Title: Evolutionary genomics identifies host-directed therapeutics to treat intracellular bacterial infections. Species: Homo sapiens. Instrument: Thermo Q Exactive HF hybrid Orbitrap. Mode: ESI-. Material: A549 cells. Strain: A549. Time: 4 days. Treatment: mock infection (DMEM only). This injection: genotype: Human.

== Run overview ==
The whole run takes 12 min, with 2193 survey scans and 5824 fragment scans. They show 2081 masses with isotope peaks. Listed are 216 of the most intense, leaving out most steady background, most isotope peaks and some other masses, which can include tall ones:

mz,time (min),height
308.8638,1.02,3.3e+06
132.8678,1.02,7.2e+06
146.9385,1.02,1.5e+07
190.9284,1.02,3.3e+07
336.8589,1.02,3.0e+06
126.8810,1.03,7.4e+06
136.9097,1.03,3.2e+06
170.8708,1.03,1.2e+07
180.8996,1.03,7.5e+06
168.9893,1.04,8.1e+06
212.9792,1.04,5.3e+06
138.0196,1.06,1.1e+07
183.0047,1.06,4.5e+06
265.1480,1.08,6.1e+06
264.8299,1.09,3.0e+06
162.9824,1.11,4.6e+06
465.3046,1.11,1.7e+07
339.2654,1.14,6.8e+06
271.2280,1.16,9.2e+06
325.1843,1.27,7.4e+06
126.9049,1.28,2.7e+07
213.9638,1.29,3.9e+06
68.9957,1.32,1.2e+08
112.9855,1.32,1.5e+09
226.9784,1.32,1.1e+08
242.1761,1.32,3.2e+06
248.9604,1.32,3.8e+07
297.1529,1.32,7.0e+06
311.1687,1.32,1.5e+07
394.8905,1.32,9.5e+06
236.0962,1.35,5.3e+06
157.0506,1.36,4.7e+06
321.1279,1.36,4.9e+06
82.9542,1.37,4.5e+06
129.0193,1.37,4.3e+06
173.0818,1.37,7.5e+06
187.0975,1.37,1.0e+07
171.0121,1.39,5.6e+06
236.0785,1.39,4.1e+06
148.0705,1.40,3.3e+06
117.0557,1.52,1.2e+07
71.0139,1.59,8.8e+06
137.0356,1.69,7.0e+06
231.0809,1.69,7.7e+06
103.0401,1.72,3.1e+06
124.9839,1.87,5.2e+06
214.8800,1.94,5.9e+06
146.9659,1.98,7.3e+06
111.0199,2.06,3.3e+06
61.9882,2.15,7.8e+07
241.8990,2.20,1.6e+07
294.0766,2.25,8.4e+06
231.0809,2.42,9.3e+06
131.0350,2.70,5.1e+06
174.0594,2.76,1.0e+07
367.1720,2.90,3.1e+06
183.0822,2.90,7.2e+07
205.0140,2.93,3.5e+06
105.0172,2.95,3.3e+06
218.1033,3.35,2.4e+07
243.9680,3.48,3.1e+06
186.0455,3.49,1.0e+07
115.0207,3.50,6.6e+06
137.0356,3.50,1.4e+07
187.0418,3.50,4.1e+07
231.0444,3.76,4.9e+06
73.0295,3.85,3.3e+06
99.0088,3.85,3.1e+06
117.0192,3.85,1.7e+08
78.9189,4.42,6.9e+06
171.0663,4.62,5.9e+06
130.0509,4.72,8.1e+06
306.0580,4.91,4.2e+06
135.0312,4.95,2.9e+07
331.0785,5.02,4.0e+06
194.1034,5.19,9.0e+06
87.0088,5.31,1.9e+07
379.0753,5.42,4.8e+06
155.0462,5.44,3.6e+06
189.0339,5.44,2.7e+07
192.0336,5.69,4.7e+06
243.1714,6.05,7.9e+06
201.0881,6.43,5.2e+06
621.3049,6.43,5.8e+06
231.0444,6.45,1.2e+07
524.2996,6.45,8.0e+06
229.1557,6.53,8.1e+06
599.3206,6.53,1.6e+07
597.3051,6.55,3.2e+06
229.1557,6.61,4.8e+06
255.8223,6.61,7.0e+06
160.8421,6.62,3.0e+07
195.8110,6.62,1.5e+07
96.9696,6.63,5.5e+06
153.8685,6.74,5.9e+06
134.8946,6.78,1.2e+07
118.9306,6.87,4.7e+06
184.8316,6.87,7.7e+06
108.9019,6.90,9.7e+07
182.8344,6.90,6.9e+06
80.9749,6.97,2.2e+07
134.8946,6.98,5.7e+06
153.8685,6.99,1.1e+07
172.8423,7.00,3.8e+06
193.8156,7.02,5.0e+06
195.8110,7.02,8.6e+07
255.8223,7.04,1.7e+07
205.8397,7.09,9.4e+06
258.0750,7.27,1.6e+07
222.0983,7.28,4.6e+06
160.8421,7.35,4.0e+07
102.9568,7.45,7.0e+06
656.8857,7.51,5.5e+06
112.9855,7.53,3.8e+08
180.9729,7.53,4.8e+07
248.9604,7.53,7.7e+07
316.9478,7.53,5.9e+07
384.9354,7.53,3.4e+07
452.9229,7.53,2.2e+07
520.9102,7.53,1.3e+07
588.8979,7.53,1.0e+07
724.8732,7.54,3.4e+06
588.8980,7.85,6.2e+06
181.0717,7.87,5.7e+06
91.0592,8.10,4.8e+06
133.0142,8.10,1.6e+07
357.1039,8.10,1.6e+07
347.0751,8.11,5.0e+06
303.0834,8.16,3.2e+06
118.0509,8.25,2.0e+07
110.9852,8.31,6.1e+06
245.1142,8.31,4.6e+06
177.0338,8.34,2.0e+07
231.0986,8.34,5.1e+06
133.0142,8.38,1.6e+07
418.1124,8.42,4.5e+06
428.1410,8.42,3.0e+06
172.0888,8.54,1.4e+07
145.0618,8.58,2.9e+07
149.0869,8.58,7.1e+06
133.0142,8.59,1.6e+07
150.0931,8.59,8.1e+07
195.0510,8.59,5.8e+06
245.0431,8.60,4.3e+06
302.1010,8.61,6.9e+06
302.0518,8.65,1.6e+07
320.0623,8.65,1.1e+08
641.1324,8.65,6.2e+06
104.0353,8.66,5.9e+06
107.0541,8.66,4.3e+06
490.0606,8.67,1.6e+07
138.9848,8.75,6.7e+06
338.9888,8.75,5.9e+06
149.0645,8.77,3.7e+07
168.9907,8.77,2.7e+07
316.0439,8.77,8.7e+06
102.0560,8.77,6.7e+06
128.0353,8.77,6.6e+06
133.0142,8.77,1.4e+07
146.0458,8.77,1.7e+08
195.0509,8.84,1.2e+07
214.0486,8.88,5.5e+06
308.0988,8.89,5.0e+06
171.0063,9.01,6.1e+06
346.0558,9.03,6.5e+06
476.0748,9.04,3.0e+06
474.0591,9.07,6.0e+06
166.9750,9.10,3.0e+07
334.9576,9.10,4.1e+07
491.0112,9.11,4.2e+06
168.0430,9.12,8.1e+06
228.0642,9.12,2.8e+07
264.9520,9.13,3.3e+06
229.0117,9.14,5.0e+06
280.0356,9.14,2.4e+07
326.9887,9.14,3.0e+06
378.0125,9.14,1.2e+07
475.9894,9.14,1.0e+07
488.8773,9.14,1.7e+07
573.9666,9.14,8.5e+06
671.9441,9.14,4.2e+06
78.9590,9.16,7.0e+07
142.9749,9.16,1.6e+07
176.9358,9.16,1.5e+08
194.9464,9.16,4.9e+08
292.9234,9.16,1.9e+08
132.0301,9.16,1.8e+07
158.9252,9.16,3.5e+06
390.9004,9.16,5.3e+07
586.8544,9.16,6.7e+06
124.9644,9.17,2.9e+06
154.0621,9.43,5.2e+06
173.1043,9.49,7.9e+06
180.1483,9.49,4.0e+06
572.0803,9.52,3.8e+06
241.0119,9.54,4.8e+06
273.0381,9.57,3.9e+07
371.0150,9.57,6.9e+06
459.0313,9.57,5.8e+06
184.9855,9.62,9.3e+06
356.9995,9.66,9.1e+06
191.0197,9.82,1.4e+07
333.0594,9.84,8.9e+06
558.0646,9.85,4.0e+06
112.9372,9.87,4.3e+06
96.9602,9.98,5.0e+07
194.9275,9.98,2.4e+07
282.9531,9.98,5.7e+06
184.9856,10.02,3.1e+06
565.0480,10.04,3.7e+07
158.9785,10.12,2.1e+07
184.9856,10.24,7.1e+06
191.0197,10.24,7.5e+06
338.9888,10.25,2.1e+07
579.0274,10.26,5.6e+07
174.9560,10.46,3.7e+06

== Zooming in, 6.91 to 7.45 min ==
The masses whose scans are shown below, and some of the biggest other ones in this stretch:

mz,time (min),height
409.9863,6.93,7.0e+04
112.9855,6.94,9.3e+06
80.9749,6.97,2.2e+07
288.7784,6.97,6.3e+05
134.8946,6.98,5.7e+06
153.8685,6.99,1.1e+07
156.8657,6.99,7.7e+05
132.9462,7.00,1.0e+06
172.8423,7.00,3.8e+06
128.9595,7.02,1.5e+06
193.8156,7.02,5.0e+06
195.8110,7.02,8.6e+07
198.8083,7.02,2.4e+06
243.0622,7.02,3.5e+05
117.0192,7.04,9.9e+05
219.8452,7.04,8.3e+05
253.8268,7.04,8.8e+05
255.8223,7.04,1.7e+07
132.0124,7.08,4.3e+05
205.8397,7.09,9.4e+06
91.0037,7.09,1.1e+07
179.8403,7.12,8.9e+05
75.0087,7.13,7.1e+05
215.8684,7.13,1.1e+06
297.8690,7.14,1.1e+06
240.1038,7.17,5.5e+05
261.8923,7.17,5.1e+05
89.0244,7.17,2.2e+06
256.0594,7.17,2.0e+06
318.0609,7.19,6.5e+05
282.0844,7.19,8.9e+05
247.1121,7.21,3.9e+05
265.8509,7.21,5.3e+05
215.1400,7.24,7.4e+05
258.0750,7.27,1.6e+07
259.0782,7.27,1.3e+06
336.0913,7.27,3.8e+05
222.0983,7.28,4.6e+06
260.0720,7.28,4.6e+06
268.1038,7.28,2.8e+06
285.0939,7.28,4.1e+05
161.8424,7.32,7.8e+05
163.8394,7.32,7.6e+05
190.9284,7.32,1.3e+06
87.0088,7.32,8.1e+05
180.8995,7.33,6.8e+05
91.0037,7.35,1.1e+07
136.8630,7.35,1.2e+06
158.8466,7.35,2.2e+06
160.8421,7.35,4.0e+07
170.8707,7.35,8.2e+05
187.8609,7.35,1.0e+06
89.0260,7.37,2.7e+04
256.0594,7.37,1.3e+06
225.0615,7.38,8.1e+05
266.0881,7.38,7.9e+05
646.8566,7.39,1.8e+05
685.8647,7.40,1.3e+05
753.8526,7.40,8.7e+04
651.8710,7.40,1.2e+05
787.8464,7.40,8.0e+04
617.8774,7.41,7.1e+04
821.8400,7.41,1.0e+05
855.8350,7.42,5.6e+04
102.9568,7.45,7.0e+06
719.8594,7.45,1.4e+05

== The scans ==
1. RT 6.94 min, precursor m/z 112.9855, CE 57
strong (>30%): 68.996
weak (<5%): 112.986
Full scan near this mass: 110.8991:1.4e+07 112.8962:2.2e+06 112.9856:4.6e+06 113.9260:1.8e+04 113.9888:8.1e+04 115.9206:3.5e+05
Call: Likely Trifluoroacetic acid, O=C(O)C(F)(F)F (C2HF3O2, [M-H]-). Estimated probability 0.77. Class: Carboxylic acids and derivatives. This scan alone may not settle the call.
Assigned peaks: 112.986 precursor; 68.996 CF3-
Chance of each structure for C2HF3O2 [M-H]-: Trifluoroacetic acid, O=C(O)C(F)(F)F (0.77); not listed (0.23)

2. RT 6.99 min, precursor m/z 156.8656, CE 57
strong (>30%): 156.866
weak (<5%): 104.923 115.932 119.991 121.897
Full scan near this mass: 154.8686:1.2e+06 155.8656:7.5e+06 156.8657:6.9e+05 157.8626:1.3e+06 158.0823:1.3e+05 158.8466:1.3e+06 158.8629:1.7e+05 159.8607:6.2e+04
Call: Reads as inorganic or metal-containing ion. Estimated probability 0.65.

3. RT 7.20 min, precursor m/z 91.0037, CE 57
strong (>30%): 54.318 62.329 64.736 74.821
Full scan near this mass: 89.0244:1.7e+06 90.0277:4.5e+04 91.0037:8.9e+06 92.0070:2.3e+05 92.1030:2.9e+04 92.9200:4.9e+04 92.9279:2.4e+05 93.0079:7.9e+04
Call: Ion formula probably C2H3O4-. This scan alone may not settle the call. Much of the strong signal is not assigned to this ion.

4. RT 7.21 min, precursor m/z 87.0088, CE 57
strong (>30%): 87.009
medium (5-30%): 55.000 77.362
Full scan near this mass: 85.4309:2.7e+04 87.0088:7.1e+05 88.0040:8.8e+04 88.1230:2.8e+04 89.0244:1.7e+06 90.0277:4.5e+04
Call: Ion formula probably C3H3O3-. This scan alone may not settle the call.

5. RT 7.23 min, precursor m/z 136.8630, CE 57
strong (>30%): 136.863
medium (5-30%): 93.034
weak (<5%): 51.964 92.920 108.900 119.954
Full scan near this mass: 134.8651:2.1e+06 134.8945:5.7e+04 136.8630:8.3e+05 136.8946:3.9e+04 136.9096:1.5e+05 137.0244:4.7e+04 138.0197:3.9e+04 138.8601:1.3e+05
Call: Reads as inorganic or metal-containing ion. This scan alone may not settle the call. Estimated probability 0.78.

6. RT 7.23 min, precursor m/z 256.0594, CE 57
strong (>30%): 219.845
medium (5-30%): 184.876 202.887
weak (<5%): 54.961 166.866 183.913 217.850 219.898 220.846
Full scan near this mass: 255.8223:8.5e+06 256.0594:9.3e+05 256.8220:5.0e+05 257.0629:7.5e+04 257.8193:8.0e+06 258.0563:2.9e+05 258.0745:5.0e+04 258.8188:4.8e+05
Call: Reads as inorganic or metal-containing ion. Estimated probability 0.80. The spectrum may be mixed.

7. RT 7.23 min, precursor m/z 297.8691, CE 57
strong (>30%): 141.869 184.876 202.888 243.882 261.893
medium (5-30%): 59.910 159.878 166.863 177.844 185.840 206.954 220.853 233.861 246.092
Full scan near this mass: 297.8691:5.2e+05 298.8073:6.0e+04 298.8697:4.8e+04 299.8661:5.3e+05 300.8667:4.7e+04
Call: Reads as inorganic or metal-containing ion. Estimated probability 0.80.

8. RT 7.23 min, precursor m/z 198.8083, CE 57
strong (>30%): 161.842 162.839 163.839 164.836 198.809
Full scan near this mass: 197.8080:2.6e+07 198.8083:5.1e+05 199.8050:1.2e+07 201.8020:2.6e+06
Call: Reads as inorganic or metal-containing ion. Estimated probability 0.80.

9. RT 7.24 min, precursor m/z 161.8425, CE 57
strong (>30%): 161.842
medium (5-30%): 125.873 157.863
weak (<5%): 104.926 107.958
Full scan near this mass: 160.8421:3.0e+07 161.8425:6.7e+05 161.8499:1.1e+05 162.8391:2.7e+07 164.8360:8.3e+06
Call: Reads as inorganic or metal-containing ion. Estimated probability 0.65.

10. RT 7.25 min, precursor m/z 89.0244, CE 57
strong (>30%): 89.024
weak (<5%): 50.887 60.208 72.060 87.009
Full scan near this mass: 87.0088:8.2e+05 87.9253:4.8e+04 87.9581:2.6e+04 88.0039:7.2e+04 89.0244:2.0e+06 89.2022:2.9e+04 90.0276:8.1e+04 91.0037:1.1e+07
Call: The ion is C3H5O3-. This scan alone may not settle the call.

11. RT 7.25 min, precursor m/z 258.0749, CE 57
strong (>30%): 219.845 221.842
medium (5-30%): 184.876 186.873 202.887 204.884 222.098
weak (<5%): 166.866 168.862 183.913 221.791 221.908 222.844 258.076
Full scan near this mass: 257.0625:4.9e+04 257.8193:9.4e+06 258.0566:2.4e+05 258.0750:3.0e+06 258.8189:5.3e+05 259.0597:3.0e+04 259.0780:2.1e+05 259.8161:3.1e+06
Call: Reads as inorganic or metal-containing ion. Estimated probability 0.80. The spectrum may be mixed.

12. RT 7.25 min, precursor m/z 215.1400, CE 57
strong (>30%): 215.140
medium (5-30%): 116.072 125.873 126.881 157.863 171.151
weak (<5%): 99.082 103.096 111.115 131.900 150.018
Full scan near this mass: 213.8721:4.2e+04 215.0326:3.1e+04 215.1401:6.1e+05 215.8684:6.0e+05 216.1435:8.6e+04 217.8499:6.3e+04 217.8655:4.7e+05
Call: Ion formula probably C10H19N2O3-.

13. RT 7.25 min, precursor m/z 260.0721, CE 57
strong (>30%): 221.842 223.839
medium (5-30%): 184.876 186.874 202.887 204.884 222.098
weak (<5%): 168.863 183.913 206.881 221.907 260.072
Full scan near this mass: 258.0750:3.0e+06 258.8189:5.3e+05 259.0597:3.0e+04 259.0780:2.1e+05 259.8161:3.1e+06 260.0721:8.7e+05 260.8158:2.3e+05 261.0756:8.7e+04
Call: Reads as inorganic or metal-containing ion. Estimated probability 0.80. The spectrum may be mixed.

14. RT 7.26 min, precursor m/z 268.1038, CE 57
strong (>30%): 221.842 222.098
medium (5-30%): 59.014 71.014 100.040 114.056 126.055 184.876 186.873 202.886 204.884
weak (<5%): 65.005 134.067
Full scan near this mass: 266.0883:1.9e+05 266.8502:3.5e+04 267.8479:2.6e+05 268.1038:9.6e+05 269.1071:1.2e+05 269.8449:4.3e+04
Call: The ion is C9H18NO8-. Estimated probability 1.00.
Assigned peaks: 222.098 C8H16NO6-; 126.055 C6H8NO2-; 114.056 C5H8NO2-; 100.040 C4H6NO2-; 71.014 C3H3O2-; 59.014 C2H3O2-

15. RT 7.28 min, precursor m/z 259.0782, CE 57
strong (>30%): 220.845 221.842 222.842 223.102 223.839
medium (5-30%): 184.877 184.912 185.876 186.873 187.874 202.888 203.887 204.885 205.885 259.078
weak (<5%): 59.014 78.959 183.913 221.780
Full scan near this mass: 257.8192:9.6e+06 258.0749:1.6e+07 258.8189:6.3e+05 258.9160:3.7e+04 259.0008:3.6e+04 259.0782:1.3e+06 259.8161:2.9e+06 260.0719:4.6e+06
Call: Reads as inorganic or metal-containing ion. Estimated probability 0.80.

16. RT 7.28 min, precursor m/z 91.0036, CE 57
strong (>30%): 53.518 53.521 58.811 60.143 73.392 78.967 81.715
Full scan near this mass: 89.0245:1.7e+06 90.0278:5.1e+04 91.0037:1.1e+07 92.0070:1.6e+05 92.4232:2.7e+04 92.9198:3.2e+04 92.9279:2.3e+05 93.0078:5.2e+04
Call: Ion formula probably C2H3O4-. This scan alone may not settle the call. Much of the strong signal is not assigned to this ion.

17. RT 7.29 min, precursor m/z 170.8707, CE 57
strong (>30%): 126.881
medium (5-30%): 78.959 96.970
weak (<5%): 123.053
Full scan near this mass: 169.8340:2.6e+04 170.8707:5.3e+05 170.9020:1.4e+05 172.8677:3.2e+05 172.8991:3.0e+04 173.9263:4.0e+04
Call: Reads as inorganic or metal-containing ion. Estimated probability 0.80.

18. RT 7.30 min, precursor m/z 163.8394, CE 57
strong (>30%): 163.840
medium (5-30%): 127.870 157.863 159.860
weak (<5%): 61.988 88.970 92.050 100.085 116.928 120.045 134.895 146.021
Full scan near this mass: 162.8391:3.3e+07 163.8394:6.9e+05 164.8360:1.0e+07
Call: Reads as inorganic or metal-containing ion. Estimated probability 0.80.

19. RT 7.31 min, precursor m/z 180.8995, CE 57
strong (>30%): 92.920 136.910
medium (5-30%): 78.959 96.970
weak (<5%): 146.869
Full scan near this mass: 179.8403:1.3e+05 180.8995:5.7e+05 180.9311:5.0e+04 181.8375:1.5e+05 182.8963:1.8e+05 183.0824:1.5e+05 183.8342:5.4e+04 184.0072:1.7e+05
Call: Reads as inorganic or metal-containing ion. Estimated probability 0.80.

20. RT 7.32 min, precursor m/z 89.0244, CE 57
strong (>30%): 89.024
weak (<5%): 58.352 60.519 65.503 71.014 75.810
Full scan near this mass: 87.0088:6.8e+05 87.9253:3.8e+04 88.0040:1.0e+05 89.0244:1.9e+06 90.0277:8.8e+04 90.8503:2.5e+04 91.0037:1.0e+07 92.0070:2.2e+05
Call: The ion is C3H5O3-. This scan alone may not settle the call.

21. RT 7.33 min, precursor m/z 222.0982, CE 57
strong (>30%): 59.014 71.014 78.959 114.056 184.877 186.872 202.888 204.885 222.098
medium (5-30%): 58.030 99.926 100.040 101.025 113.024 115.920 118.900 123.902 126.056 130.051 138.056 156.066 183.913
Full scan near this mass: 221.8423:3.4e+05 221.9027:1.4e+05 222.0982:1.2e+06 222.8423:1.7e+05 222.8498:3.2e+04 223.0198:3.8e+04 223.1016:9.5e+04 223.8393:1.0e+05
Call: Elutes with scan 14, and the two masses fit one molecule, C8H17NO6, as [M+HCOO]- there and [M-H]- here. The ion is then C8H16NO6-.
Assigned peaks: 222.098 precursor; 156.066 C7H10NO3-; 138.056 C7H8NO2-; 130.051 C5H8NO3-; 126.056 C6H8NO2-; 114.056 C5H8NO2-; 113.024 C5H5O3-; 101.025 C4H5O3-; 100.040 C4H6NO2-; 71.014 C3H3O2-; 59.014 C2H3O2-; 58.030 C2H4NO-
Chance of each structure for C8H17NO6 [M-H]-: N-(1,3,4,5,6-pentahydroxyhexan-2-yl)acetamide, CC(=O)NC(CO)C(O)C(O)C(O)CO (0.37); N-[(2S,3R,4R,5R)-2,3,4,5,6-pentahydroxyhexyl]acetamide, CC(=O)NCC(O)C(O)C(O)C(O)CO (0.18); CC(=O)NC(CO)C(O)C(CO)OCO (0.05); not listed (0.40)

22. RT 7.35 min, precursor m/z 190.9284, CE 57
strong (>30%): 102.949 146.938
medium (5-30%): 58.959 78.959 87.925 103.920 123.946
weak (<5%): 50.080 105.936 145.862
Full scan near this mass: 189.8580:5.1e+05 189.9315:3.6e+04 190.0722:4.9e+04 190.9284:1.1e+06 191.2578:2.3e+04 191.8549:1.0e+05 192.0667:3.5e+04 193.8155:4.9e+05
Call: Reads as inorganic or metal-containing ion. Estimated probability 0.80.

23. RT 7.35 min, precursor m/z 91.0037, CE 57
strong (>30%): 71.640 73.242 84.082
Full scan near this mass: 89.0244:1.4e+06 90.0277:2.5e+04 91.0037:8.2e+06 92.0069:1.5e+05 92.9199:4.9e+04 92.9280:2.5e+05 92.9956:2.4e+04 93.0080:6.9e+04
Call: Ion formula probably C2H3O4-. This scan alone may not settle the call. Much of the strong signal is not assigned to this ion.

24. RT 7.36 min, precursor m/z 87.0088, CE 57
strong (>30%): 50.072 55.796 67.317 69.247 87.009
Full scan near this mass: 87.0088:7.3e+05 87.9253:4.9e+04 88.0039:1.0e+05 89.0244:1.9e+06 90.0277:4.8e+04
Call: Ion formula probably C3H3O3-. This scan alone may not settle the call. Much of the strong signal is not assigned to this ion.

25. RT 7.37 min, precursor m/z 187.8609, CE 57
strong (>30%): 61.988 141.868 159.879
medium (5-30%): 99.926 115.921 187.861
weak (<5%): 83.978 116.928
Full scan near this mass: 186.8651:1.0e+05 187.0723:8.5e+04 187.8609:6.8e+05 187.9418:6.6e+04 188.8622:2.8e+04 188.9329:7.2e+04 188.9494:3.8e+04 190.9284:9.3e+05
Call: Reads as inorganic or metal-containing ion. Estimated probability 0.80.

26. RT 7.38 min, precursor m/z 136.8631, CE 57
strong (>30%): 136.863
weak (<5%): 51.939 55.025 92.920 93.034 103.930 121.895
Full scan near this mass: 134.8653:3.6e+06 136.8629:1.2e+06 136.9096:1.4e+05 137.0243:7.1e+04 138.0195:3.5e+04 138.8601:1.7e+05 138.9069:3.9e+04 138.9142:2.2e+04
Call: Reads as inorganic or metal-containing ion. This scan alone may not settle the call. Estimated probability 0.78.

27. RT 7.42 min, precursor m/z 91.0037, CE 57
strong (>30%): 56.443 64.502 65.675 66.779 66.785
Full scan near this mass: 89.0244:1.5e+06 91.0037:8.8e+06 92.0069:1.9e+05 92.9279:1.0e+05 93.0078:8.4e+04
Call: Ion formula probably C2H3O4-. This scan alone may not settle the call. Much of the strong signal is not assigned to this ion.

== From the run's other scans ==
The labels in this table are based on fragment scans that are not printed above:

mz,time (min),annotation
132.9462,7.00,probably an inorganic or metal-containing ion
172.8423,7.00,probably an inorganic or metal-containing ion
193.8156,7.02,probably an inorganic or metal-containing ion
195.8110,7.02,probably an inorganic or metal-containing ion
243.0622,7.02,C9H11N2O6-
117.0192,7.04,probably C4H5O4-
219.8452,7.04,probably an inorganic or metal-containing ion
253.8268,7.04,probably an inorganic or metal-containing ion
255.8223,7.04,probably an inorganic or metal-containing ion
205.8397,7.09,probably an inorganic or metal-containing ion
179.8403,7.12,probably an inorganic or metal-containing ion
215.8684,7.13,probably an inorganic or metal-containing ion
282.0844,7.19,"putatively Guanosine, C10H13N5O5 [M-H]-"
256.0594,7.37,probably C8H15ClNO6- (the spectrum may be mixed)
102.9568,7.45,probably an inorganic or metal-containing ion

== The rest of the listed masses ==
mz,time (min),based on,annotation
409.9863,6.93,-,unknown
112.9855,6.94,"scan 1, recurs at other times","likely Trifluoroacetic acid, C2HF3O2 [M-H]-, usually a lab contaminant (perhaps background, or a peak's tail)"
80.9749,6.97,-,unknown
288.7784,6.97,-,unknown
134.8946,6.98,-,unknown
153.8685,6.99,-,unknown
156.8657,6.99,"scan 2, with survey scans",probably an isotope peak of 153.8685
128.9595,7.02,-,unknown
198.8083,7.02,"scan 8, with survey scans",probably an isotope peak of 195.8110
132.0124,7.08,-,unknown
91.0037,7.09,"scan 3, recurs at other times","tentatively C2H3O4- (the spectrum may be mixed) (perhaps background, or a peak's tail)"
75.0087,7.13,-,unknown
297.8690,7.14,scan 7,probably an inorganic or metal-containing ion
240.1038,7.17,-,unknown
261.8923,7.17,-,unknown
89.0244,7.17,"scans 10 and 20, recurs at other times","probably C3H5O3- (perhaps background, or a peak's tail)"
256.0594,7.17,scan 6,probably an inorganic or metal-containing ion
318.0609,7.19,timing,probably [M+Cl]- of the molecule that gives 282.0844 (putatively Guanosine)
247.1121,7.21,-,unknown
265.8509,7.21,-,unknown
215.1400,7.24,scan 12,tentatively C10H19N2O3-
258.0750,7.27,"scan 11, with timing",probably [M+Cl]- of the molecule that gives 222.0983 (C8H17NO6)
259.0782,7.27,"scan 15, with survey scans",probably an isotope peak of 258.0750
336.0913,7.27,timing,probably [M+CF3COO]- of the molecule that gives 222.0983 (C8H17NO6)
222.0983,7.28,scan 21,probably C8H17NO6 [M-H]-
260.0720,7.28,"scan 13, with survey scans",probably an isotope peak of 258.0750
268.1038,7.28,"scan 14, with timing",probably [M+HCOO]- of the molecule that gives 222.0983 (C8H17NO6)
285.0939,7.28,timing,probably [M+NO3]- of the molecule that gives 222.0983 (C8H17NO6)
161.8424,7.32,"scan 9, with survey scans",probably an isotope peak of 160.8421
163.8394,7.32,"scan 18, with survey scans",probably an isotope peak of 160.8421
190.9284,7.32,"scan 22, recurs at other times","probably an inorganic or metal-containing ion (perhaps background, or a peak's tail)"
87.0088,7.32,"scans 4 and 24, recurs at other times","tentatively C3H3O3- (perhaps background, or a peak's tail)"
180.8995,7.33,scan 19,probably an inorganic or metal-containing ion
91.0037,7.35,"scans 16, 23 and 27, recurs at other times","tentatively C2H3O4- (the spectrum may be mixed) (perhaps background, or a peak's tail)"
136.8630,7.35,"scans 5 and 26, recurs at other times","probably an inorganic or metal-containing ion (perhaps background, or a peak's tail)"
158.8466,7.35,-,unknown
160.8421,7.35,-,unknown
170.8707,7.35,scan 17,probably an inorganic or metal-containing ion
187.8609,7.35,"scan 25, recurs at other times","probably an inorganic or metal-containing ion (perhaps background, or a peak's tail)"
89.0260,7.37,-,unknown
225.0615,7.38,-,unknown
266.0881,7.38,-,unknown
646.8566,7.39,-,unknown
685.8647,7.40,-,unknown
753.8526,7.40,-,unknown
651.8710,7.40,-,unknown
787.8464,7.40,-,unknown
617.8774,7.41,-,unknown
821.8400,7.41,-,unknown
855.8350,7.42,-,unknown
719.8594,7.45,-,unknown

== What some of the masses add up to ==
- At 7.19 min, 2 masses probably come from one molecule, putatively Guanosine (C10H13N5O5): 282.0844 [M-H]- and 318.0609 [M+Cl]-.
- At 7.28 min, 5 masses probably come from one molecule, C8H17NO6: 222.0983 [M-H]-, 268.1038 [M+HCOO]-, 258.0750 [M+Cl]-, 285.0939 [M+NO3]- and 336.0913 [M+CF3COO]-.